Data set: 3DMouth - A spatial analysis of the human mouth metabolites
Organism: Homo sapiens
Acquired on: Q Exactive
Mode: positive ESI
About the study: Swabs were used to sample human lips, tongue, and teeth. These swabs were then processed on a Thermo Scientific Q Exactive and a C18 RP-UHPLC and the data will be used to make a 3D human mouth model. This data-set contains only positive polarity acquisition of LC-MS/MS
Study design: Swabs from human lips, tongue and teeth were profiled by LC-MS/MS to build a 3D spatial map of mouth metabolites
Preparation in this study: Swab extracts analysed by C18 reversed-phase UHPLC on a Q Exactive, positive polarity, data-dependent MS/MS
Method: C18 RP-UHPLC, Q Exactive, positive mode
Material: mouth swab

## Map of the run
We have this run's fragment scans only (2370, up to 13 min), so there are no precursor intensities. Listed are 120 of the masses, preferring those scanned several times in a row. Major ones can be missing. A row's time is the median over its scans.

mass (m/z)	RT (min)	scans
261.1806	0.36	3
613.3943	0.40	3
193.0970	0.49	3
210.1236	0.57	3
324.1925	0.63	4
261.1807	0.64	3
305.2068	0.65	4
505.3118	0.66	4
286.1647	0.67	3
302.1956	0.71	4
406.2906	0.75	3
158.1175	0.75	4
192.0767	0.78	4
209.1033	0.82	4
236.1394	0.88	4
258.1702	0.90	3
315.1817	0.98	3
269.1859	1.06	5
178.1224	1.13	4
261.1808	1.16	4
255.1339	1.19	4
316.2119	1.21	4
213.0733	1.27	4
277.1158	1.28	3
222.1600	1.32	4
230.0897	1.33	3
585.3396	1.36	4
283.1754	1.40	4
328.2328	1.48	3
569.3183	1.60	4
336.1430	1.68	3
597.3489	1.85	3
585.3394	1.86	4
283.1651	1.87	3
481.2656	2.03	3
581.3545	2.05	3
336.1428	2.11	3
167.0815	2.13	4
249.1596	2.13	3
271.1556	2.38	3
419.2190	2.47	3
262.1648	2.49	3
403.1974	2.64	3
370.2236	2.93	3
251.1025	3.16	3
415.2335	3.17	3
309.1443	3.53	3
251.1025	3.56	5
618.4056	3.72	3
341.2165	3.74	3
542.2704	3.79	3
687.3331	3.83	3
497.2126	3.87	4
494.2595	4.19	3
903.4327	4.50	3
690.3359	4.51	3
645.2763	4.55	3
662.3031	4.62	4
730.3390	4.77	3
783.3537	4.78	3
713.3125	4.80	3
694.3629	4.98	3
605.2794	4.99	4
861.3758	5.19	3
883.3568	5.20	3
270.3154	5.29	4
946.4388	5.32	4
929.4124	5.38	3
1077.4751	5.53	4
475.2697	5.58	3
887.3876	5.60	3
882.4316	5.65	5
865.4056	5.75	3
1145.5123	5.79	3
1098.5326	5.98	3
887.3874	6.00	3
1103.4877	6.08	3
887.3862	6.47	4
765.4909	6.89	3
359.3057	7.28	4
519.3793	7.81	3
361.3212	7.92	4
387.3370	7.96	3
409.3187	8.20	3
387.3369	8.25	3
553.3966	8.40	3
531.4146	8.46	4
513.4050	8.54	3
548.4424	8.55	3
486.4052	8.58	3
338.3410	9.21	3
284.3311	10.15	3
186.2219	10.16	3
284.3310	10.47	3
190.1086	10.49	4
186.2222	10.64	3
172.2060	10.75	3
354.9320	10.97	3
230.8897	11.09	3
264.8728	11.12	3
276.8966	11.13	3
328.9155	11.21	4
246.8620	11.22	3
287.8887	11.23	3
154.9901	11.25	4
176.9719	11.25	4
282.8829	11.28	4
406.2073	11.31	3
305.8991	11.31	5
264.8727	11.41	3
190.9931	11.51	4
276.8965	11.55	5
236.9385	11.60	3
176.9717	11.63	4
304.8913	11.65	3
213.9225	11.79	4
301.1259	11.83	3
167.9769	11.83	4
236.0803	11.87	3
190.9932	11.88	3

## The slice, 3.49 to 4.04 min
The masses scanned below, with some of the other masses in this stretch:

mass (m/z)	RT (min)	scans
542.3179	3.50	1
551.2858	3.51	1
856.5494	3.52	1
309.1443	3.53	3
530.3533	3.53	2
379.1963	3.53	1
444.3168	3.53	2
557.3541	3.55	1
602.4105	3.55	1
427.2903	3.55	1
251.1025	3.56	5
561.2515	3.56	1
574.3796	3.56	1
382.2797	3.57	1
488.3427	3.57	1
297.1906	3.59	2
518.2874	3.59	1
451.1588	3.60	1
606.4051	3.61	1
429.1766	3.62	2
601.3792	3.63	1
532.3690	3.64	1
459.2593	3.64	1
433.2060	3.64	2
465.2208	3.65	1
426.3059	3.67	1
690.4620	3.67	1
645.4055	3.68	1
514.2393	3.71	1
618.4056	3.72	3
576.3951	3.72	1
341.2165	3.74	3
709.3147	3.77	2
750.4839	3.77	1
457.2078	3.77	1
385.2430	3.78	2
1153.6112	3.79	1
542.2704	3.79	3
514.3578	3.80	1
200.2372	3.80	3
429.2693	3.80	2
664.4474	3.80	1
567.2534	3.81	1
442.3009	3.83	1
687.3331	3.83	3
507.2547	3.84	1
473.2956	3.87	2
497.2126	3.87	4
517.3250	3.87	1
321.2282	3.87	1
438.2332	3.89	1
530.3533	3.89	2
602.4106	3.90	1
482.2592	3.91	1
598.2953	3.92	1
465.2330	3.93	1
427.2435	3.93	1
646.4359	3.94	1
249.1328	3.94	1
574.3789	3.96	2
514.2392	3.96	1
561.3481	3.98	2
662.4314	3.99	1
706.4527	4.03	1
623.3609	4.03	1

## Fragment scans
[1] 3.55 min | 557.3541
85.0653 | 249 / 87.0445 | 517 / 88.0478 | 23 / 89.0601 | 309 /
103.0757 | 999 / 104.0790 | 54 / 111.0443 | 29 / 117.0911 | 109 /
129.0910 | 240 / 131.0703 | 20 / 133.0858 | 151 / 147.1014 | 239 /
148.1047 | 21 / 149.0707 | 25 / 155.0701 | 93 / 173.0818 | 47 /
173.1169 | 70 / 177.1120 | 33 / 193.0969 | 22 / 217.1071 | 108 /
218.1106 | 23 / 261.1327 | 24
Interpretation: Fragment formulas: 103.0757 C5H11O2+, 89.0601 C4H9O2+, 87.0445 C4H7O2+. [M+H]+ of C26H52O12; best candidate, uncertain: C=CCOCCOCCOCCOCCOCCOCCOCCOCCOCCOCCOCCOC.
Ranked candidates for C26H52O12 [M+H]+:
C=CCOCCOCCOCCOCCOCCOCCOCCOCCOCCOCCOCCOC: 0.61
COCCOCCOCCOCCOCCOCCOCCOCCOCCOCCOC1CCCCO1: 0.06
C=COCCCOCCOCCOCCOCCOCCOCCOCCOCCOCCOCCOC: 0.03
something else: 0.30

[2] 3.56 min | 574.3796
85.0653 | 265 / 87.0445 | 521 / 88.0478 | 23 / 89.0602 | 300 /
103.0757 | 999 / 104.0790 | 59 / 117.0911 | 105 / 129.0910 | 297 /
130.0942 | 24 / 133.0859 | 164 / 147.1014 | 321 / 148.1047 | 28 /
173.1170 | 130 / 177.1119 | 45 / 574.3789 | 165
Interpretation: Elutes with scan 1, and the two masses fit one molecule, C26H52O12, as [M+H]+ there and [M+NH4]+ here. That would make the ion C26H56NO12+.
Ranked candidates for C26H52O12 [M+NH4]+:
C=CCOCCOCCOCCOCCOCCOCCOCCOCCOCCOCCOCCOC: 0.50
COCCOCCOCCOCCOCCOCCOCCOCCOCCOCCOC1CCCCO1: 0.06
COCCOCCOCCOCCOCCOCCOCCOCCOCCOCCC(=O)OC(C)(C)C: 0.05
something else: 0.39

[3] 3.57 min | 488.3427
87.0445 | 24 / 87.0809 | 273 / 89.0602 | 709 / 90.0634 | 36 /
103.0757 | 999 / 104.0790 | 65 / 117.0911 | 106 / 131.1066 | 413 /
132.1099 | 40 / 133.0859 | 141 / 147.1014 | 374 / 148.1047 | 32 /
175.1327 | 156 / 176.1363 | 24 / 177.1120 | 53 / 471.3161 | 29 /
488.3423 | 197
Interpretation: Assigned ions: 147.1014 C7H15O3+, 131.1066 C7H15O2+, 103.0757 C5H11O2+, 89.0602 C4H9O2+. Ion C22H50NO10+, likely [M+NH4]+ of C22H46O10; structure open. Class: Organooxygen compounds.
Ranked candidates for C22H46O10 [M+NH4]+:
CCCOCCOCCOCCOCCOCCOCCOCCOCCOCCOC: 0.49
COCCOCCOCCOCCOCCOCCOCCOCCOCCOC(C)C: 0.14
something else: 0.37

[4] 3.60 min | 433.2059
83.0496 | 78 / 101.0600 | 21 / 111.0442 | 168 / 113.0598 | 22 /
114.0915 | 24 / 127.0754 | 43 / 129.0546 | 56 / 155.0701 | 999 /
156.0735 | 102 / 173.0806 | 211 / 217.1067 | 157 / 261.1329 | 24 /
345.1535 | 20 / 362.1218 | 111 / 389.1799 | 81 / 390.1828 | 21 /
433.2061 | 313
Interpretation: Composition C20H33O10+; not identified further. Class: Carboxylic acids and derivatives. May be an in-source fragment.

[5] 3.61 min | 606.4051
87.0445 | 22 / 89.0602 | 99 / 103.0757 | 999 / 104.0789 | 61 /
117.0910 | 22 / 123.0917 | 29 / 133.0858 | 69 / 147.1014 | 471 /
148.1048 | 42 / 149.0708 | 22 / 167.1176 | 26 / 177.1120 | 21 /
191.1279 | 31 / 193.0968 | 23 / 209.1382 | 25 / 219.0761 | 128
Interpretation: Ion C27H60NO13+, likely [M+NH4]+ of C27H56O13; structure open. Class: Organooxygen compounds.

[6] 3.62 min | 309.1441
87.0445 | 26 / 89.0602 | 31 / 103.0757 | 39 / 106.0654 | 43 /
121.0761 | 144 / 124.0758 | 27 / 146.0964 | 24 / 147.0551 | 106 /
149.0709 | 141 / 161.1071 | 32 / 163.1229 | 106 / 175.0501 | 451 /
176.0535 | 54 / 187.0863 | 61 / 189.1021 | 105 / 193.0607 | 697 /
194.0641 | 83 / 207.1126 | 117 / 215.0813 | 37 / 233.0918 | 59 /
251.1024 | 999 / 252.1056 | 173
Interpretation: Ion C15H21N2O5+, likely [M+H]+ of C15H20N2O5; structure open.

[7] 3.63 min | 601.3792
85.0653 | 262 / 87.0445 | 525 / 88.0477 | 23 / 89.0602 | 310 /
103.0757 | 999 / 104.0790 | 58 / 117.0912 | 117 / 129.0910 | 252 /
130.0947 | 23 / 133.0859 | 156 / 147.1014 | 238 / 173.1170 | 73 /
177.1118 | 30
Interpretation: Peaks explained: 103.0757 C5H11O2+, 89.0602 C4H9O2+, 87.0445 C4H7O2+. Composition C28H57O13+; not identified further.

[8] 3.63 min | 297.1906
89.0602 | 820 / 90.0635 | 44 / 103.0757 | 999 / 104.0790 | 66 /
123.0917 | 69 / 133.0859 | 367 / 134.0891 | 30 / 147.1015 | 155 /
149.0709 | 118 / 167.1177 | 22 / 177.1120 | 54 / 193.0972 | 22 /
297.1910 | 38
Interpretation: Ion C13H29O7+, likely [M+H]+ of C13H28O7; structure open.
Ranked candidates for C13H28O7 [M+H]+:
hexaethylene glycol monomethyl ether, COCCOCCOCCOCCOCCOCCO: 0.56
something else: 0.44

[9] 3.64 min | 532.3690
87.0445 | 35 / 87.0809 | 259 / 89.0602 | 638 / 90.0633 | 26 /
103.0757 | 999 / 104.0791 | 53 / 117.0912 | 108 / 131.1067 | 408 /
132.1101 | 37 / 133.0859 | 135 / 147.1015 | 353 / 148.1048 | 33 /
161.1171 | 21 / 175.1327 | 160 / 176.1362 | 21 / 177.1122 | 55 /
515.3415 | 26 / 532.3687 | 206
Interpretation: Ion C24H54NO11+, likely [M+NH4]+ of C24H50O11; structure open.

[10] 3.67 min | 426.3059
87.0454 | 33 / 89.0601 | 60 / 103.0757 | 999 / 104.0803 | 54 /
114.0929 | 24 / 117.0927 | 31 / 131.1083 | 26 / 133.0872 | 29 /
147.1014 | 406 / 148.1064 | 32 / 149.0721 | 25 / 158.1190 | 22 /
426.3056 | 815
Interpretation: Assigned ions: 147.1014 C7H15O3+, 103.0757 C5H11O2+. Composition C20H44NO8+; not identified further.

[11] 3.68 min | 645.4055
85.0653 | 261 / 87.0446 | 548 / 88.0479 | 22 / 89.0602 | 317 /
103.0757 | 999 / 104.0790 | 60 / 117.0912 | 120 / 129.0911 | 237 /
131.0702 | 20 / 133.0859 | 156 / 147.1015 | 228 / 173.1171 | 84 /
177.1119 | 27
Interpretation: Composition C30H61O14+; not identified further. Class: Organooxygen compounds.

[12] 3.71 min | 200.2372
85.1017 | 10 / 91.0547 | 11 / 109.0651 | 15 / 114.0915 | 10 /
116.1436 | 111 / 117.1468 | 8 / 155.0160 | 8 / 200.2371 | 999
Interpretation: Assigned product ions: 116.1436 C7H18N+, 85.1017 C6H13+. Composition C13H30N+; not identified further.

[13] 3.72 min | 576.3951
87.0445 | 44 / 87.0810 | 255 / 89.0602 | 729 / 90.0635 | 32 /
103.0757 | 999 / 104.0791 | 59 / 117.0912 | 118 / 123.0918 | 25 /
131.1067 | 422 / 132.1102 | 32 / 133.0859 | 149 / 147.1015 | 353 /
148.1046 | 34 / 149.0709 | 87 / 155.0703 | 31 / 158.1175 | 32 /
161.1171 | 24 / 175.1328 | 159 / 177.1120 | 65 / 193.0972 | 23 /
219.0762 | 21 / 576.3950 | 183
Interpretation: Ion C26H58NO12+, likely [M+NH4]+ of C26H54O12; structure open. Class: Organooxygen compounds.
Ranked candidates for C26H54O12 [M+NH4]+:
COCCOCCOCCOCCOCCOCCOCCOCCOCCOCCOCCOC(C)C: 0.07
CCCOCCOCCOCCOCCOCCOCCOCCOCCOCCOCCOCCOC: 0.07
something else: 0.86

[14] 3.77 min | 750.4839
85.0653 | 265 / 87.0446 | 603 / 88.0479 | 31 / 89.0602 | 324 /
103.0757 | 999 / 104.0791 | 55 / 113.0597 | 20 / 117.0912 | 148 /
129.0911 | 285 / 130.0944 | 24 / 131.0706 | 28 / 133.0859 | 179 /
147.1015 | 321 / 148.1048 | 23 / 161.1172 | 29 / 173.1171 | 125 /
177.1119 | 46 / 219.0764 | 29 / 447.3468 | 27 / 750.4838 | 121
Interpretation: Ion C34H72NO16+, likely [M+NH4]+ of C34H68O16; structure open. Class: Organooxygen compounds.
Ranked candidates for C34H68O16 [M+NH4]+:
C=CCOCCOCCOCCOCCOCCOCCOCCOCCOCCOCCOCCOCCOCCOCCOCCOC: 0.44
C=C(C)OCCOCCOCCOCCOCCOCCOCCOCCOCCOCCOCCOCCOCCOCCOCCOC (in silico): 0.03
C=COCCCOCCOCCOCCOCCOCCOCCOCCOCCOCCOCCOCCOCCOCCOCCOC: 0.03
COCCOCCOCCOCCOCCOCCOCCOCCOCCOCCOCCOCCOCCOCCOC1CCCCO1 (in silico): 0.03
something else: 0.47

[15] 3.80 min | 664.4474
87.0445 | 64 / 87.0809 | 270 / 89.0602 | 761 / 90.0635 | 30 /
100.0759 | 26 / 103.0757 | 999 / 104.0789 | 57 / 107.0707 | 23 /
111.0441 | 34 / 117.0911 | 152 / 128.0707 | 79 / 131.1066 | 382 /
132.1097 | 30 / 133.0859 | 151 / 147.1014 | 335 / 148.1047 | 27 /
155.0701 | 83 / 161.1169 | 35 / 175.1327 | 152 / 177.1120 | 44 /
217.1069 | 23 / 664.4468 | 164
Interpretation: Assigned product ions: 131.1066 C7H15O2+, 103.0757 C5H11O2+, 89.0602 C4H9O2+. Ion C30H66NO14+, likely [M+NH4]+ of C30H62O14; structure open.

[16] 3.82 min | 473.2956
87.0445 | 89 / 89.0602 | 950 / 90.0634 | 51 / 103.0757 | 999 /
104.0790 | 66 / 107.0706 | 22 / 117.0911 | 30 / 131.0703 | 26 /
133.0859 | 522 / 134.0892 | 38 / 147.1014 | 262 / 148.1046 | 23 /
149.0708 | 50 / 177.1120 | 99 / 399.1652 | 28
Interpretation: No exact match. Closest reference: undecaethylene glycol, OCCOCCOCCOCCOCCOCCOCCOCCOCCOCCOCCO ([M+H]+ 503.3062), shifted by -30.0106 (-CH2O). Likely C21H44O11, observed as [M+H]+. The scaffold is a hypothesis.

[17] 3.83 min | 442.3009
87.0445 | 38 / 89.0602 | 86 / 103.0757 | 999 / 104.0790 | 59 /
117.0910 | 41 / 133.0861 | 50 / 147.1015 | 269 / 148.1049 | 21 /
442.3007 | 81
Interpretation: Ion C20H44NO9+, likely [M+NH4]+ of C20H40O9; structure open.
Ranked candidates for C20H40O9 [M+NH4]+:
C=CCOCCOCCOCCOCCOCCOCCOCCOCCOC: 0.44
COCCOCCOCCOCCOCCOCCOCCC(=O)OC(C)(C)C: 0.04
C=C(C)OCCOCCOCCOCCOCCOCCOCCOCCOC (in silico): 0.03
something else: 0.49

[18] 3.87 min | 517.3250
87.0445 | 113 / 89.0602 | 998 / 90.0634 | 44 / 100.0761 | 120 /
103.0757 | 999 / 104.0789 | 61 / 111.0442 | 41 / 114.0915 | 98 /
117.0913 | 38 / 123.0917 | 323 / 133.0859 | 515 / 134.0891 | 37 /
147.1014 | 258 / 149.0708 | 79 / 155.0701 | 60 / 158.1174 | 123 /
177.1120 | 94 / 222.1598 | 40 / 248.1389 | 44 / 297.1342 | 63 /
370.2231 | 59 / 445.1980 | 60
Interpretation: Ion C23H49O12+, likely [M+H]+ of C23H48O12; structure open. Class: Organooxygen compounds.

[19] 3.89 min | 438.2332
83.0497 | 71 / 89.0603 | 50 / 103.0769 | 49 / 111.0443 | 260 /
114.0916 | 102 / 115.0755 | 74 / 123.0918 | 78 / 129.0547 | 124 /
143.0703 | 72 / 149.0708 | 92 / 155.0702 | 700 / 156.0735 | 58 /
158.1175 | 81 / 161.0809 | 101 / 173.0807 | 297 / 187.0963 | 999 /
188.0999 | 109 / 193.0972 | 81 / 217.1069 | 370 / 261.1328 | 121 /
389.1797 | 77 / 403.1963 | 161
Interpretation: Assigned ions: 217.1069 C10H17O5+, 187.0963 C9H15O4+. Ion C19H36NO10+, likely [M+NH4]+ of C19H32O10; structure open. Class: Carboxylic acids and derivatives.

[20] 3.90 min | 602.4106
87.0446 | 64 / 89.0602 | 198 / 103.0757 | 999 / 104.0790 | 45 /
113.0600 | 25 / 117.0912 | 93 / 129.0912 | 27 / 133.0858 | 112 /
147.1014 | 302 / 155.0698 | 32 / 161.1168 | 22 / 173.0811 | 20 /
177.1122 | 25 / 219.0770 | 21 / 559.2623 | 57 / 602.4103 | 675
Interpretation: Peaks explained: 147.1014 C7H15O3+, 133.0858 C6H13O3+, 117.0912 C6H13O2+, 103.0757 C5H11O2+, 89.0602 C4H9O2+, 87.0446 C4H7O2+. Ion C28H60NO12+, likely [M+NH4]+ of C28H56O12; structure open.

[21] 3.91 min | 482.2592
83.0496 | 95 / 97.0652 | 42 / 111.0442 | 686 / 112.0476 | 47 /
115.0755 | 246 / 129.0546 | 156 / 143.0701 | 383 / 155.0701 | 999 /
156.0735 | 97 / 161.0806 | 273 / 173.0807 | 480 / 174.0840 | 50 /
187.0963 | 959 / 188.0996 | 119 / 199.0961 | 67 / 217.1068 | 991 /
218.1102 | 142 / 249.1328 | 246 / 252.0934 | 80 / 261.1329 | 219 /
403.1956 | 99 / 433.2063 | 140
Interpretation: Fragment formulas: 217.1068 C10H17O5+, 187.0963 C9H15O4+. Ion C21H40NO11+, likely [M+NH4]+ of C21H36O11; structure open.

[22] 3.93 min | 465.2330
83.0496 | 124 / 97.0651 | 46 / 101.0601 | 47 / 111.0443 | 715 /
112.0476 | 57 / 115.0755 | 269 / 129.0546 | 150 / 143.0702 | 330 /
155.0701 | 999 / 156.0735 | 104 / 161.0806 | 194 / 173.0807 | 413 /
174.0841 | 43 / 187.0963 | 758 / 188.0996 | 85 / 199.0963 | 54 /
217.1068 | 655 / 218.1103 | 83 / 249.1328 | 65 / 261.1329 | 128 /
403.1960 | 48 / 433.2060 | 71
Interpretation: Comes out with scan 21, and the two masses fit one molecule, C21H36O11, as [M+NH4]+ there and [M+H]+ here. The ion is then C21H37O11+.

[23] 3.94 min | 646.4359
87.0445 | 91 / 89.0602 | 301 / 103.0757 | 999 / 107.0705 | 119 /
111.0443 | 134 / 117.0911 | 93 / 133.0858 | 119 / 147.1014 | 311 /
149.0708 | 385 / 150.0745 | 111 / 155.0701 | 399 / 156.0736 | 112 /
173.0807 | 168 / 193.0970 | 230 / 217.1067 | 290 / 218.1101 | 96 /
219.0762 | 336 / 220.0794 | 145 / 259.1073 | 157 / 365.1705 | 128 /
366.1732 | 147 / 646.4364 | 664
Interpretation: Assigned ions: 217.1067 C10H17O5+, 147.1014 C7H15O3+, 103.0757 C5H11O2+, 89.0602 C4H9O2+. Composition C30H64NO13+; not identified further.

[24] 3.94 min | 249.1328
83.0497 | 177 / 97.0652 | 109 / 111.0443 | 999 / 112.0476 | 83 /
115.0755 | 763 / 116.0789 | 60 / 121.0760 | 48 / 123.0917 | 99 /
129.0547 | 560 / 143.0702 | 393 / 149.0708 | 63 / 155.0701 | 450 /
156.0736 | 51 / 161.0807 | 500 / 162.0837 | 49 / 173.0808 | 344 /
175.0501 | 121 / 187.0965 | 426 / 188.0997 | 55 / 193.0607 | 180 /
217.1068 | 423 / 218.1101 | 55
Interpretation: Composition C11H21O6+; not identified further.

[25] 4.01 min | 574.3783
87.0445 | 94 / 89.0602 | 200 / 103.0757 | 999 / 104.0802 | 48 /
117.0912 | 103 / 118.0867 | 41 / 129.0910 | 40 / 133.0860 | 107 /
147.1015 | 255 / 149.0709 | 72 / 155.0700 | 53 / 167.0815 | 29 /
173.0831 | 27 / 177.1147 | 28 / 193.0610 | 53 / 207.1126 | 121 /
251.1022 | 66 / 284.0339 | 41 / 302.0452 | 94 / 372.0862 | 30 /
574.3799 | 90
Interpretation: Ion C26H56NO12+, likely [M+NH4]+ of C26H52O12; structure open. Class: Organooxygen compounds.
Ranked candidates for C26H52O12 [M+NH4]+:
C=CCOCCOCCOCCOCCOCCOCCOCCOCCOCCOCCOCCOC: 0.50
COCCOCCOCCOCCOCCOCCOCCOCCOCCOCCOC1CCCCO1: 0.06
COCCOCCOCCOCCOCCOCCOCCOCCOCCOCCC(=O)OC(C)(C)C: 0.05
something else: 0.39

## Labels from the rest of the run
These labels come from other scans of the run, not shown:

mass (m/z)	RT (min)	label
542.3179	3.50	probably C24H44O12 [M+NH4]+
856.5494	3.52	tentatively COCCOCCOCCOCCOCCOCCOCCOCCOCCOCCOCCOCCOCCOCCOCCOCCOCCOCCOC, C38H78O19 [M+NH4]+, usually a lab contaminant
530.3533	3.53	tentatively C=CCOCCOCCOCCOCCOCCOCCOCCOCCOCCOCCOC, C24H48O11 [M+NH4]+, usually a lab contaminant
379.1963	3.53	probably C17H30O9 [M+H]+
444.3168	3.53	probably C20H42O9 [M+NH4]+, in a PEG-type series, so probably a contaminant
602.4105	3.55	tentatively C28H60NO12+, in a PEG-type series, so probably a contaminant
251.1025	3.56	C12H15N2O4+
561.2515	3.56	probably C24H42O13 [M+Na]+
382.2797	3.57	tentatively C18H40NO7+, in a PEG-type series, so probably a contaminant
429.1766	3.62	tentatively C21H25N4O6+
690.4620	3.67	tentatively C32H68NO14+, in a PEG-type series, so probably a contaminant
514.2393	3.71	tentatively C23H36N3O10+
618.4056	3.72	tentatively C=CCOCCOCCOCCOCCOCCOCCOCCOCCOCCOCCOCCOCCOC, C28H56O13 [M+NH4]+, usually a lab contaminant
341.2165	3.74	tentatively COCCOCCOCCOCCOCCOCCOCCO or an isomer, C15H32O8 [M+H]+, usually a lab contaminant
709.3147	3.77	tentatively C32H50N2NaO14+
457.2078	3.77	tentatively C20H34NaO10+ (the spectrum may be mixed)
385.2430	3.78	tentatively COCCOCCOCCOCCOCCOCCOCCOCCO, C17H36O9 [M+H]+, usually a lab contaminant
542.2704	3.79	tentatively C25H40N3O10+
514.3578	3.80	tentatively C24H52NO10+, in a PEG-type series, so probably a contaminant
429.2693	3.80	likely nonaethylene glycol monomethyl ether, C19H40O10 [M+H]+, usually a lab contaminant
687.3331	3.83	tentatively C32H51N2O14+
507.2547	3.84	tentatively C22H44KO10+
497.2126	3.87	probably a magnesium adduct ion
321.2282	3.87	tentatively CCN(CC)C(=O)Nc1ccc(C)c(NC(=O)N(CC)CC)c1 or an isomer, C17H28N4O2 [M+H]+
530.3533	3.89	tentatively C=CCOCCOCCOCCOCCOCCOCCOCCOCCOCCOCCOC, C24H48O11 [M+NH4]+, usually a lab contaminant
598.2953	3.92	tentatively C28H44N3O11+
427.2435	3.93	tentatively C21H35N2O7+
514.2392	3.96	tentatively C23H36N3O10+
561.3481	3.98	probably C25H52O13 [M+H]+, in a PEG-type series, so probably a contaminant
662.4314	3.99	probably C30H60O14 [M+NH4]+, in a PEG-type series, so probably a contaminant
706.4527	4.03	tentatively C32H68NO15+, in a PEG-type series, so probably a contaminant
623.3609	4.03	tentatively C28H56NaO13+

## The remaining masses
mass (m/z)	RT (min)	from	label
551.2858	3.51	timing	probably [M+K]+ of the molecule that gives 530.3533 (tentatively C=CCOCCOCCOCCOCCOCCOCCOCCOCCOCCOCCOC), usually a lab contaminant
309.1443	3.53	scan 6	probably C15H20N2O5 [M+H]+
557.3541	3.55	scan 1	tentatively C=CCOCCOCCOCCOCCOCCOCCOCCOCCOCCOCCOCCOC, C26H52O12 [M+H]+, usually a lab contaminant
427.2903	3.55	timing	probably [M+H]+ of the molecule that gives 444.3168 (C20H42O9), in a PEG-type series, so probably a contaminant
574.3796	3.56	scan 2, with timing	probably [M+NH4]+ of the molecule that gives 557.3541 (tentatively C=CCOCCOCCOCCOCCOCCOCCOCCOCCOCCOCCOCCOC), usually a lab contaminant
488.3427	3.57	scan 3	probably C22H46O10 [M+NH4]+, in a PEG-type series, so probably a contaminant
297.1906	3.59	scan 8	probably C13H28O7 [M+H]+, in a PEG-type series, so probably a contaminant
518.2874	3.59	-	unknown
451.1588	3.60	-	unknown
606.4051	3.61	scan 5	probably C27H56O13 [M+NH4]+
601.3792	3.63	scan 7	C28H57O13+, in a PEG-type series, so probably a contaminant
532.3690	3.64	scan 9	probably C24H50O11 [M+NH4]+, in a PEG-type series, so probably a contaminant
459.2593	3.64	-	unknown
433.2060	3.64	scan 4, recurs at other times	C20H33O10+ (perhaps background, or a peak's tail)
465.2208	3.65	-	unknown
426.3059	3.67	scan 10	C20H44NO8+, in a PEG-type series, so probably a contaminant
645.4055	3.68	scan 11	C30H61O14+, in a PEG-type series, so probably a contaminant
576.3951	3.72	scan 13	probably C26H54O12 [M+NH4]+, in a PEG-type series, so probably a contaminant
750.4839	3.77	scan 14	probably C34H68O16 [M+NH4]+, in a PEG-type series, so probably a contaminant
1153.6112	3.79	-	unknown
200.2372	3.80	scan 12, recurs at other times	C13H30N+ (perhaps background, or a peak's tail)
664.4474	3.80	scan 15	probably C30H62O14 [M+NH4]+, in a PEG-type series, so probably a contaminant
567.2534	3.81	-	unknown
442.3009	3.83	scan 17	probably C20H40O9 [M+NH4]+, in a PEG-type series, so probably a contaminant
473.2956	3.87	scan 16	probably C21H44O11 [M+H]+, in a PEG-type series, so probably a contaminant
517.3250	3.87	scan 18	probably C23H48O12 [M+H]+, in a PEG-type series, so probably a contaminant
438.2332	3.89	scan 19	probably C19H32O10 [M+NH4]+
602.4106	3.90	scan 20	probably C28H56O12 [M+NH4]+, in a PEG-type series, so probably a contaminant
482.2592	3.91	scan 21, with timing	probably [M+NH4]+ of the molecule that gives 465.2330 (C21H36O11)
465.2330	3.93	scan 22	probably C21H36O11 [M+H]+
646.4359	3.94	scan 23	C30H64NO13+, in a PEG-type series, so probably a contaminant
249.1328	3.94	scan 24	C11H21O6+
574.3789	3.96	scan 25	probably C26H52O12 [M+NH4]+, in a PEG-type series, so probably a contaminant

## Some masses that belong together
- At 3.53 min, 2 masses probably come from one molecule, tentatively C=CCOCCOCCOCCOCCOCCOCCOCCOCCOCCOCCOC (C24H48O11), usually a lab contaminant: 530.3533 [M+NH4]+ and 551.2858 [M+K]+.
- At 3.53 min, 2 masses probably come from one molecule, C20H42O9, in a PEG-type series, so probably a contaminant: 444.3168 [M+NH4]+ and 427.2903 [M+H]+.
- At 3.55 min, 2 masses probably come from one molecule, tentatively C=CCOCCOCCOCCOCCOCCOCCOCCOCCOCCOCCOCCOC (C26H52O12), usually a lab contaminant: 557.3541 [M+H]+ and 574.3796 [M+NH4]+.
- At 3.93 min, 2 masses probably come from one molecule, C21H36O11: 465.2330 [M+H]+ and 482.2592 [M+NH4]+.